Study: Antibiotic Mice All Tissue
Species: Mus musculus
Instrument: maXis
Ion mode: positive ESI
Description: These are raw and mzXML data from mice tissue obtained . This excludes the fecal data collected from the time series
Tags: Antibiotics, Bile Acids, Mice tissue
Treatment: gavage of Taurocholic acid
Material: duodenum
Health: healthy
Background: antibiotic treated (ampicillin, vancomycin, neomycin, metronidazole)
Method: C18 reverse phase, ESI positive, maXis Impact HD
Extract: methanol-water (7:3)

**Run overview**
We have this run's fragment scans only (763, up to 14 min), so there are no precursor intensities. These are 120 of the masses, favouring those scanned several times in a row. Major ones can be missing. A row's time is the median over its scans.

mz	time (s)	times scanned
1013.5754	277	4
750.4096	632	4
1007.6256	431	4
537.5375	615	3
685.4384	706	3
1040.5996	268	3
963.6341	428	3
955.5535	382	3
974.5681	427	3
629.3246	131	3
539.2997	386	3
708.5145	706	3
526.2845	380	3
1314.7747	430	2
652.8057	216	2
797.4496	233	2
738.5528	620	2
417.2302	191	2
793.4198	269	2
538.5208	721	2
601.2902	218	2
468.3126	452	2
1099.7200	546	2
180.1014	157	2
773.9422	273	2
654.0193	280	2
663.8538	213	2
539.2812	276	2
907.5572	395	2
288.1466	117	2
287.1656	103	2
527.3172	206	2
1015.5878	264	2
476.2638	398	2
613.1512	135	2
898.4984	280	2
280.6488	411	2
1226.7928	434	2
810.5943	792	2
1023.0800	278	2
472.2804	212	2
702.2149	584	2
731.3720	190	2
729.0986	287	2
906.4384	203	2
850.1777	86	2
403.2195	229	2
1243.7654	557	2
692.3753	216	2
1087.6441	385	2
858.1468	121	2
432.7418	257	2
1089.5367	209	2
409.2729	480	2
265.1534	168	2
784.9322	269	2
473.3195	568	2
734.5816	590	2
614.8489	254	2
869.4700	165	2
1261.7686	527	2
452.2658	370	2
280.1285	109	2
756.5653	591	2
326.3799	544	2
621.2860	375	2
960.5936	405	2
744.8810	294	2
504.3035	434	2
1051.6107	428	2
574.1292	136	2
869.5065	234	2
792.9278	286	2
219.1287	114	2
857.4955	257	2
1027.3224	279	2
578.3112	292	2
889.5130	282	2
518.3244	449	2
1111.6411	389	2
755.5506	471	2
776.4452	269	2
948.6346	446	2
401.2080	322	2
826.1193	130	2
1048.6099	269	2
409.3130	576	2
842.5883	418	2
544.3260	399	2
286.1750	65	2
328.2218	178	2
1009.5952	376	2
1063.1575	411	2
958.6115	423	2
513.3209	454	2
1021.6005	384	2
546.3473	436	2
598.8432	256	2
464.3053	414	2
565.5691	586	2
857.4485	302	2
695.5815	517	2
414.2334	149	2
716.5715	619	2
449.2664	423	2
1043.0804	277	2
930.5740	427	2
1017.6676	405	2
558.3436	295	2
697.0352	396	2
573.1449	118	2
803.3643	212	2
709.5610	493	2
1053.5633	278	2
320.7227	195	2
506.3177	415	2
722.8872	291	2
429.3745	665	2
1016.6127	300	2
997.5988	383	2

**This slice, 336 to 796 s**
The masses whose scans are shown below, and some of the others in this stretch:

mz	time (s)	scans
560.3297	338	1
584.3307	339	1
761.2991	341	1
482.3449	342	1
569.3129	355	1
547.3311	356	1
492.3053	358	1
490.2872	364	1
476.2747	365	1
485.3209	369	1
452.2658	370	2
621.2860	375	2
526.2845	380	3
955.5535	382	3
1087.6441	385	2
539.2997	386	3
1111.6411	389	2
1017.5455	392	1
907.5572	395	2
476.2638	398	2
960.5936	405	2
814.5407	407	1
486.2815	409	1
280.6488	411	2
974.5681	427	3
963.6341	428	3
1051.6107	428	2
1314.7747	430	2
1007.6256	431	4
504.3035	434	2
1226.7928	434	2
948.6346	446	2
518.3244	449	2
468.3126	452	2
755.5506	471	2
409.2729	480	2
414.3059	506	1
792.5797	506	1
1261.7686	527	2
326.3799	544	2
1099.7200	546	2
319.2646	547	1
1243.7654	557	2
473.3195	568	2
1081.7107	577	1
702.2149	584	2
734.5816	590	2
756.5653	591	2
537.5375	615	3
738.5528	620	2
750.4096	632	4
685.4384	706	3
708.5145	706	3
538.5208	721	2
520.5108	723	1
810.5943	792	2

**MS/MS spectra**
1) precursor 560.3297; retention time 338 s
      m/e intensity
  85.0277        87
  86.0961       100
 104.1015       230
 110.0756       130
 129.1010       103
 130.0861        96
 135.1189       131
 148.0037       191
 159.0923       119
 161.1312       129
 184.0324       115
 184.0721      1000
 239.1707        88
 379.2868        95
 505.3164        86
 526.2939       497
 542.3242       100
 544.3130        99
Ion formula probably C28H51NO8P+. This scan alone may not settle the call. Estimated probability 0.71.
Peaks:
85.0277 C4H5O2+
86.0961 C5H12N+
130.0861 C6H12NO2+
161.1312 C12H17+
184.0721 C5H15NO4P+
526.2939 C27H45NO7P+
542.3242 C28H49NO7P+ (H2O lost)

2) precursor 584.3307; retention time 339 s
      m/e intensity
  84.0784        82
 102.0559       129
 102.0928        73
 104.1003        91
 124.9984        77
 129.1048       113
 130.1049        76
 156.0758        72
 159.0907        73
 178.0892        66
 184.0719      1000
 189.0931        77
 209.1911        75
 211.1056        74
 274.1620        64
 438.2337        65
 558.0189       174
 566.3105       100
Ion formula probably C30H51NO8P+. This scan alone may not settle the call. Estimated probability 0.67.
Peaks:
102.0559 C4H8NO2+
102.0928 C5H12NO+
124.9984 C2H6O4P+
184.0719 C5H15NO4P+
189.0931 C12H13O2+
209.1911 C14H25O+

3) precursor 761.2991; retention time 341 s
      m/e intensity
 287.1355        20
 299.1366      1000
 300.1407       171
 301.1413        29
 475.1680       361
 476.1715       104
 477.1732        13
Tentatively Bilirubin glucuronide, C=CC1=C(C)C(=Cc2[nH]c(Cc3[nH]c(C=C4NC(=O)C(C)=C4C=C)c(C)c3CCC(=O)O)c(CCC(=O)OC3OC(C(=O)O)C(O)C(O)C3O)c2C)NC1=O or a related isomer (C39H44N4O12, [M+H]+). Estimated probability 0.53. Likely class: Tetrapyrroles and derivatives.
Structure candidates for C39H44N4O12 [M+H]+, most likely first:
0.23 Bilirubin glucuronide, C=CC1=C(C)C(=Cc2[nH]c(Cc3[nH]c(C=C4NC(=O)C(C)=C4C=C)c(C)c3CCC(=O)O)c(CCC(=O)OC3OC(C(=O)O)C(O)C(O)C3O)c2C)NC1=O
0.21 mono(glucosyluronic acid)bilirubin, C=CC1=C(C)C(=Cc2[nH]c(Cc3[nH]c(C=C4NC(=O)C(C)=C4C=C)c(C)c3CCC(=O)OC3OC(C(=O)O)C(O)C(O)C3O)c(CCC(=O)O)c2C)NC1=O
0.03 C=CC1=C(C)C(=Cc2[nH]c(Cc3[nH]c(C=C4NC(=O)C(C)=C4C=C)c(C)c3CCC(=O)O)c(CCC(=O)OC3C(O)C(O)OC(C(=O)O)C3O)c2C)NC1=O
0.03 C=CC1=C(C)C(=Cc2[nH]c(Cc3[nH]c(C=C4NC(=O)C(C)=C4C=C)c(C)c3CCC(=O)O)c(CCC(=O)OC3C(O)OC(C(=O)O)C(O)C3O)c2C)NC1=O
0.50 none of these

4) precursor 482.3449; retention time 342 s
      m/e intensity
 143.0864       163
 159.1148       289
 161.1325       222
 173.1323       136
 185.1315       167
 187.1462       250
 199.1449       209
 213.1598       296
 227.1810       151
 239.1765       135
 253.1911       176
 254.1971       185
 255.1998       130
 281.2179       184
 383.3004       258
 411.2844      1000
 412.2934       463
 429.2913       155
Ion formula probably C27H48NO6+. This scan alone may not settle the call. Estimated probability 0.77.
Peaks:
143.0864 C11H11+
161.1325 C12H17+
173.1323 C13H17+
185.1315 C14H17+
187.1462 C14H19+
227.1810 C17H23+
239.1765 C18H23+
411.2844 C27H39O3+

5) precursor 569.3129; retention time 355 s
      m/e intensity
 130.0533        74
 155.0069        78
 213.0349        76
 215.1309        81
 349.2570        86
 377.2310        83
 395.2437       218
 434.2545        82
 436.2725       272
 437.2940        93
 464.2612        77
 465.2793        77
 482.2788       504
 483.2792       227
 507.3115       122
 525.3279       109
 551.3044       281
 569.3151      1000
Ion formula probably C25H46N4NaO9+. This ion alone may not settle the call. Estimated probability 0.62.
Peaks:
436.2725 C24H38NO6+
507.3115 C24H44N4NaO6+ (CH2O3 lost)
525.3279 C24H46N4NaO7+ (CO2 lost)
551.3044 C25H44N4NaO8+ (H2O lost)
569.3151 C25H46N4NaO9+ precursor

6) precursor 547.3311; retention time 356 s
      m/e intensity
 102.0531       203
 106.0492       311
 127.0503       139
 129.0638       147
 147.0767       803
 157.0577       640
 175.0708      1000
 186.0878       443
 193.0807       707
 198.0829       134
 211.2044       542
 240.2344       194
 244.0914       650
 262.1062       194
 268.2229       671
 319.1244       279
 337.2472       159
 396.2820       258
C25H47N4O9+; most likely C25H46N4O9 as [M+H]+. No structure assigned. Estimated probability 0.84. Likely class: Polypeptides. This scan alone may not settle the call.
Peaks:
106.0492 C3H8NO3+
127.0503 C5H7N2O2+
147.0767 C5H11N2O3+
175.0708 C6H11N2O4+
186.0878 C7H12N3O3+
193.0807 C6H13N2O5+
211.2044 C14H27O+
240.2344 C15H30NO+
244.0914 C9H14N3O5+
319.1244 C11H19N4O7+
Structure candidates for C25H46N4O9 [M+H]+, most likely first:
0.13 CCCCCCCCCCCCCC(=O)NCC(=O)NC(CO)C(=O)NC(CO)C(=O)NC(CO)C(=O)O (in silico)
0.87 none of these

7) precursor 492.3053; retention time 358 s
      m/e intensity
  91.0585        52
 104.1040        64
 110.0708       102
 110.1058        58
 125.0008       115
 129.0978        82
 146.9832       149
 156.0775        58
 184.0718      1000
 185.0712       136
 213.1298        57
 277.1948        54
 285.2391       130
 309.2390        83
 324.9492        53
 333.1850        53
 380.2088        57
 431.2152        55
Probably LPC 16:2, C24H46NO7P, as [M+H]+. Estimated probability 0.83.
Peaks:
125.0008 C2H6O4P+
146.9832 C4H4O4P+
156.0775 C4H15NO3P+
184.0718 C5H15NO4P+
213.1298 C15H17O+
277.1948 C14H30O3P+
285.2391 C17H33O3+
309.2390 C19H33O3+ (C5H14NO4P lost)
333.1850 C16H30O5P+ (C8H17NO2 lost)

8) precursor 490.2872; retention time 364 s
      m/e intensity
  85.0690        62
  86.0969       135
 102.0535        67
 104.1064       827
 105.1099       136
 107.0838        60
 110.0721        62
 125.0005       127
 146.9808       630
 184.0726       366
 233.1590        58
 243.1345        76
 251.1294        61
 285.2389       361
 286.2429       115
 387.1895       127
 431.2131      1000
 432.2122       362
Tentatively the lipid LPC 14:0 (C22H46NO7P, [M+Na]+). Estimated probability 0.67.
Peaks:
86.0969 C5H12N+
102.0535 C4H8NO2+
104.1064 C5H14NO+
146.9808 C2H5NaO4P+
251.1294 C14H19O4+
387.1895 C17H33NaO6P+ (C5H13NO lost)
431.2131 C19H37NaO7P+ (C3H9N lost)
432.2122 C18H36NNaO7P+ (C4H10 lost)

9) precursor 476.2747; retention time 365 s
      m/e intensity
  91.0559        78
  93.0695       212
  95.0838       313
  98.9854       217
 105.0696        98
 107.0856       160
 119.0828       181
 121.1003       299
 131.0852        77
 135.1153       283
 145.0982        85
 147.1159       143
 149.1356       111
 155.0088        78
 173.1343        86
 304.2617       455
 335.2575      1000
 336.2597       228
C23H43NO7P+; most likely C23H42NO7P as [M+H]+. No structure assigned. Estimated probability 0.76. Likely class: Glycerophospholipids.
Peaks:
91.0559 C7H7+
93.0695 C7H9+
95.0838 C7H11+
98.9854 H4O4P+
105.0696 C8H9+
107.0856 C8H11+
121.1003 C9H13+
131.0852 C10H11+
135.1153 C10H15+
147.1159 C11H15+
155.0088 C3H8O5P+
173.1343 C13H17+
304.2617 C20H34NO+ (C3H9O6P lost)
335.2575 C21H35O3+ (C2H8NO4P lost)

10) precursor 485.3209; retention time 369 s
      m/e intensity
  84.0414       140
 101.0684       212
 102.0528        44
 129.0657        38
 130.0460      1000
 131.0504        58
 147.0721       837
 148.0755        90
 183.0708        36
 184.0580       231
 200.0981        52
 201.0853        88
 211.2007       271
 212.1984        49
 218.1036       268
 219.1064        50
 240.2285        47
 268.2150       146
Ion formula probably C25H45N2O7+.

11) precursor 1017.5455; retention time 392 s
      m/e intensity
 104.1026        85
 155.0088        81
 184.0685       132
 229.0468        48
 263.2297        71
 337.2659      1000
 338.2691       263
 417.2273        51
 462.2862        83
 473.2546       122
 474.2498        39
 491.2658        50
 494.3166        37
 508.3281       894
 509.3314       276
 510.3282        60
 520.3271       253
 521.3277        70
Tentatively the lipid LPS 16:0 (C22H44NO9P, [2M+Na]+). This ion alone may not settle the call. Estimated probability 0.52.
Peaks:
263.2297 C13H31N2O3+

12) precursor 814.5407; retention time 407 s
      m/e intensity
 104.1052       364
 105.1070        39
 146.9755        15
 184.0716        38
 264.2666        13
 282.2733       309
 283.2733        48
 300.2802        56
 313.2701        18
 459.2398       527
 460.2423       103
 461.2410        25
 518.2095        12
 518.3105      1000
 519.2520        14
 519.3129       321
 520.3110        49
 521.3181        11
Ion formula probably C45H78NNaO8P+. This ion alone may not settle the call.

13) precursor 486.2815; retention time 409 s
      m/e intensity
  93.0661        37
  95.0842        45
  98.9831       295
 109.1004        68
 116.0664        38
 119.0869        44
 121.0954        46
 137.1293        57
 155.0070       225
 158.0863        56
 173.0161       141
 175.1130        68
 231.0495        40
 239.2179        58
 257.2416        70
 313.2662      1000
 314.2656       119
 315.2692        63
C21H45NO9P+; most likely C21H44NO9P as [M+H]+. No structure assigned. Estimated probability 0.77. Likely class: Glycerophospholipids.
Peaks:
95.0842 C7H11+
98.9831 H4O4P+
109.1004 C8H13+
119.0869 C9H11+
175.1130 C12H15O+
314.2656 C18H36NO3+ (C3H9O6P lost)

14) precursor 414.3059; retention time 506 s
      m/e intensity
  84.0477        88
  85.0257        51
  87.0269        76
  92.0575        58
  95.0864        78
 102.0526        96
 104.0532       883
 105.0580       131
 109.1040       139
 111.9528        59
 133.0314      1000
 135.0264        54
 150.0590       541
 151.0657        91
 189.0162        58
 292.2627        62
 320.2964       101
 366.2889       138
Tentatively the lipid FA 18:1 amide of methionine (C23H43NO3S, [M+H]+). Estimated probability 0.65.
Peaks:
87.0269 C4H7S+
95.0864 C7H11+
104.0532 C4H10NS+
133.0314 C5H9O2S+
135.0264 C8H7S+
150.0590 C5H12NO2S+
292.2627 C19H34NO+ (C4H10O2S lost)
320.2964 C21H38NO+ (C2H6O2S lost)

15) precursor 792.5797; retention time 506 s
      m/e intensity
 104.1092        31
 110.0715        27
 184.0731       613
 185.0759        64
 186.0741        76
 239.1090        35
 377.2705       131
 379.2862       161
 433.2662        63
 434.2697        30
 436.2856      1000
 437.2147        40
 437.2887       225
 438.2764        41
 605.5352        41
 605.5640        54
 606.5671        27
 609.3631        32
Tentatively the lipid PS 36:0 (C42H82NO10P, [M+H]+). This scan alone may not settle the call. Estimated probability 0.69.
Peaks:
184.0731 C5H15NO4P+
186.0741 C8H12NO4+
377.2705 C23H37O4+
379.2862 C23H39O4+
605.5640 C36H78O4P+ (C6H5NO6 lost)

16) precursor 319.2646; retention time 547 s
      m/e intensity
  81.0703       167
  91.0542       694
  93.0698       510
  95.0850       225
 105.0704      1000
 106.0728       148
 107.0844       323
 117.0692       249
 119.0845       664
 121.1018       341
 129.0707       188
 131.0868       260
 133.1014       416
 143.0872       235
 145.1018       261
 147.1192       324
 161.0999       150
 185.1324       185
Tentatively the lipid FA 20:4 methyl ester (C21H34O2, [M+H]+). Estimated probability 0.56.
Peaks:
81.0703 C6H9+
91.0542 C7H7+
93.0698 C7H9+
95.0850 C7H11+
105.0704 C8H9+
107.0844 C8H11+
117.0692 C9H9+
119.0845 C9H11+
121.1018 C9H13+ (C12H22O2 lost)
129.0707 C10H9+
131.0868 C10H11+ (C11H24O2 lost)
133.1014 C10H13+ (C11H22O2 lost)
143.0872 C11H11+
145.1018 C11H13+ (C10H22O2 lost)

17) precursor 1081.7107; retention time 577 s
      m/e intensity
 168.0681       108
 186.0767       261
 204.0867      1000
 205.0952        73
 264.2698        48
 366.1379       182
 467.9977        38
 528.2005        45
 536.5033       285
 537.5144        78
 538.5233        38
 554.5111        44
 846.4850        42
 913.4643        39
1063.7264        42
Tentatively GA2 t18:0/16:1, CCCCCCCCCC=CCCCCC(=O)NC(COC1OC(CO)C(OC2OC(CO)C(OC3OC(CO)C(O)C(O)C3NC(C)=O)C(O)C2O)C(O)C1O)C(O)C(O)CCCCCCCCCCCCCC or a related isomer (C54H100N2O19, [M+H]+). Estimated probability 0.51.
Peaks:
186.0767 C8H12NO4+
204.0867 C8H14NO5+
205.0952 C11H13N2O2+
264.2698 C18H34N+

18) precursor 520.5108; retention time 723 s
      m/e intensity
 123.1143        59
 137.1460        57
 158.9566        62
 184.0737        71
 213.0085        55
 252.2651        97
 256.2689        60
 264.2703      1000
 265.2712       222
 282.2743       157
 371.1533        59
Tentatively the lipid Cer 34:1;O2 (C34H67NO3, [M+H-H2O]+). This ion alone may not settle the call. Estimated probability 0.50.
Peaks:
264.2703 C18H34N+

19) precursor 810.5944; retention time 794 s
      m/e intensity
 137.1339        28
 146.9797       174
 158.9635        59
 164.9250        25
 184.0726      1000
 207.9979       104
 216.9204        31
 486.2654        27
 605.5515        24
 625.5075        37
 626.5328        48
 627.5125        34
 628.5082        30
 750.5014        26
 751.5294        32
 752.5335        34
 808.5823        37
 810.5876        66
C46H85NO8P+; most likely C46H84NO8P as [M+H]+. No structure assigned. Estimated probability 0.78. Likely class: Glycerophospholipids.
Peaks:
184.0726 C5H15NO4P+

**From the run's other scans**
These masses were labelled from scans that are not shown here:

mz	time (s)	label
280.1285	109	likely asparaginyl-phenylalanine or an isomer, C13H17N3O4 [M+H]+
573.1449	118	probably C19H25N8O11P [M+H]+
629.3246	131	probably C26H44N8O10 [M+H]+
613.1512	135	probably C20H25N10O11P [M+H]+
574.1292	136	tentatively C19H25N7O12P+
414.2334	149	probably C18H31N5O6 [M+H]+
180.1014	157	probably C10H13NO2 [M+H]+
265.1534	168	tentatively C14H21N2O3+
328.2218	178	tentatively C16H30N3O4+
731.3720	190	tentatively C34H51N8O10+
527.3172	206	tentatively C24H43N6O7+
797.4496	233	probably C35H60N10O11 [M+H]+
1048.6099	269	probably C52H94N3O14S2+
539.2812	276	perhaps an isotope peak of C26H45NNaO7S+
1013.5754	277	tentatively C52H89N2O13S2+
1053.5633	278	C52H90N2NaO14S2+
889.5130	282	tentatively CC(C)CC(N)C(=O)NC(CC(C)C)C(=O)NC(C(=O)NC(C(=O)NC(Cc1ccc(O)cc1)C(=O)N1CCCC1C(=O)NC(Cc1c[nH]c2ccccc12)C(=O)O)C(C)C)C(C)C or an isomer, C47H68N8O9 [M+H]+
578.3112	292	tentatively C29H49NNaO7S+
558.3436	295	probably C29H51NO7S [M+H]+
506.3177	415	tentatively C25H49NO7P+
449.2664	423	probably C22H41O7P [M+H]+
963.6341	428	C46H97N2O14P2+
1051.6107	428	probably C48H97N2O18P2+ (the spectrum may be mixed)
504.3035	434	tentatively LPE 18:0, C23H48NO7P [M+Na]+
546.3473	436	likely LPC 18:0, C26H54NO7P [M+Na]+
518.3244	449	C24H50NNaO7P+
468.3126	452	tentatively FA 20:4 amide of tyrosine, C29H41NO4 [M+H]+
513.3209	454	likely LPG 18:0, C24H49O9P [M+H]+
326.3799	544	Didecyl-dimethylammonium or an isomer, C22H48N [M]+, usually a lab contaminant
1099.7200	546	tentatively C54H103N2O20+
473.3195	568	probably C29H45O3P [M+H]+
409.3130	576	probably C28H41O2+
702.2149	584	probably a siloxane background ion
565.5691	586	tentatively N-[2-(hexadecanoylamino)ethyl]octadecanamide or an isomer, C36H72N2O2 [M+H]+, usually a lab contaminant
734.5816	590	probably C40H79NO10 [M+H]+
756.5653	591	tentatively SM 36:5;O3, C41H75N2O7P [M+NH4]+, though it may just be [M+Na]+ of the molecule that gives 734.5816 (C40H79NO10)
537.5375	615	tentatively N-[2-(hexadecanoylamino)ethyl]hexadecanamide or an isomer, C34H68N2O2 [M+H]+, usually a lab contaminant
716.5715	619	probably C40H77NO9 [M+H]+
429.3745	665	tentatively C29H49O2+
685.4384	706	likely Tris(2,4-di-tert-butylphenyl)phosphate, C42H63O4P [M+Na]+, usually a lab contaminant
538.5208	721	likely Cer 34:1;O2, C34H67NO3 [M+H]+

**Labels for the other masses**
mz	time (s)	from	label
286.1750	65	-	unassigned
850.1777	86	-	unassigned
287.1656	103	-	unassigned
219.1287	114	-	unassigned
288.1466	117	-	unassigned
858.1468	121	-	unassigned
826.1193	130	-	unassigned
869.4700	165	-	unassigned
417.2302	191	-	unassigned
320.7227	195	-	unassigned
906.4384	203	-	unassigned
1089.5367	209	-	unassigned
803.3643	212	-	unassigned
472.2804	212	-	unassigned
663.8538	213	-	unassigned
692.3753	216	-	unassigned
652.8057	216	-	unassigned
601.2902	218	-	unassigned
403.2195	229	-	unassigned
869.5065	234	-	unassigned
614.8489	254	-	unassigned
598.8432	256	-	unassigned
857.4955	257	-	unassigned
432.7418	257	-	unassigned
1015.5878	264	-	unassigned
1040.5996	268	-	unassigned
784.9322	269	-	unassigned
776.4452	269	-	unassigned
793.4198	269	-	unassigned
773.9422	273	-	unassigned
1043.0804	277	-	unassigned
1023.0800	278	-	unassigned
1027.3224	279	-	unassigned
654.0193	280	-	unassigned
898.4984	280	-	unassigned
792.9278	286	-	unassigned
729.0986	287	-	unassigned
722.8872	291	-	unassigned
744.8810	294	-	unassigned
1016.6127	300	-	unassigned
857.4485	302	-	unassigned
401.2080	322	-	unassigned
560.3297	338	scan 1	tentatively C28H51NO8P+
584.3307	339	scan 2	tentatively C30H51NO8P+
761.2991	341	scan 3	tentatively Bilirubin glucuronide or an isomer, C39H44N4O12 [M+H]+
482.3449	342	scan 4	tentatively C27H48NO6+
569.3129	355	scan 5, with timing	probably [M+Na]+ of the molecule that gives 547.3311 (C25H46N4O9)
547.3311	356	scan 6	probably C25H46N4O9 [M+H]+
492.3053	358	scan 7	likely LPC 16:2, C24H46NO7P [M+H]+
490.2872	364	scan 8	tentatively LPC 14:0, C22H46NO7P [M+Na]+
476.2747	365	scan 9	probably C23H42NO7P [M+H]+
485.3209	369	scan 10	tentatively C25H45N2O7+
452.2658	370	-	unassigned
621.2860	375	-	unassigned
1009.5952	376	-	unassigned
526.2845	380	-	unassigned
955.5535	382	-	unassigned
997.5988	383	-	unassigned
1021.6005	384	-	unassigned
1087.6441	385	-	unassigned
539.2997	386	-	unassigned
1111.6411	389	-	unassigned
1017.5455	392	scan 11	tentatively LPS 16:0, C22H44NO9P [2M+Na]+
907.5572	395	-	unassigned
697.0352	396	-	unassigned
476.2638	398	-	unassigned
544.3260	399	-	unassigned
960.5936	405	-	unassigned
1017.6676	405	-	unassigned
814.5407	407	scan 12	tentatively C45H78NNaO8P+
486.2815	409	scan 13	probably C21H44NO9P [M+H]+
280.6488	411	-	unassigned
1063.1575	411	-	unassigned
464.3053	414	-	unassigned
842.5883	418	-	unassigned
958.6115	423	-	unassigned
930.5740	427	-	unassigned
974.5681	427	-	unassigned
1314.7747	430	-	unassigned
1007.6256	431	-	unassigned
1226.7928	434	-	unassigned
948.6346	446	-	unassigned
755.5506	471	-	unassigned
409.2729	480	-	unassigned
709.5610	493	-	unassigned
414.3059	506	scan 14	tentatively FA 18:1 amide of methionine, C23H43NO3S [M+H]+
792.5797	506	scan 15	tentatively PS 36:0, C42H82NO10P [M+H]+
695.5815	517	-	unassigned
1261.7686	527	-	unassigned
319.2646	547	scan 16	tentatively FA 20:4 methyl ester, C21H34O2 [M+H]+
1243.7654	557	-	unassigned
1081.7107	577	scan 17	tentatively GA2 t18:0/16:1 or an isomer, C54H100N2O19 [M+H]+
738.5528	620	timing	probably [M+Na]+ of the molecule that gives 716.5715 (C40H77NO9)
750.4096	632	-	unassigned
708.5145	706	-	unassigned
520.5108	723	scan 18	tentatively Cer 34:1;O2, C34H67NO3 [M+H-H2O]+
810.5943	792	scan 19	probably C46H84NO8P [M+H]+

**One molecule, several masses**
- At 356 s, 2 masses probably come from one molecule, C25H46N4O9: 547.3311 [M+H]+ and 569.3129 [M+Na]+.
- At 619 s, 2 masses probably come from one molecule, C40H77NO9: 716.5715 [M+H]+ and 738.5528 [M+Na]+.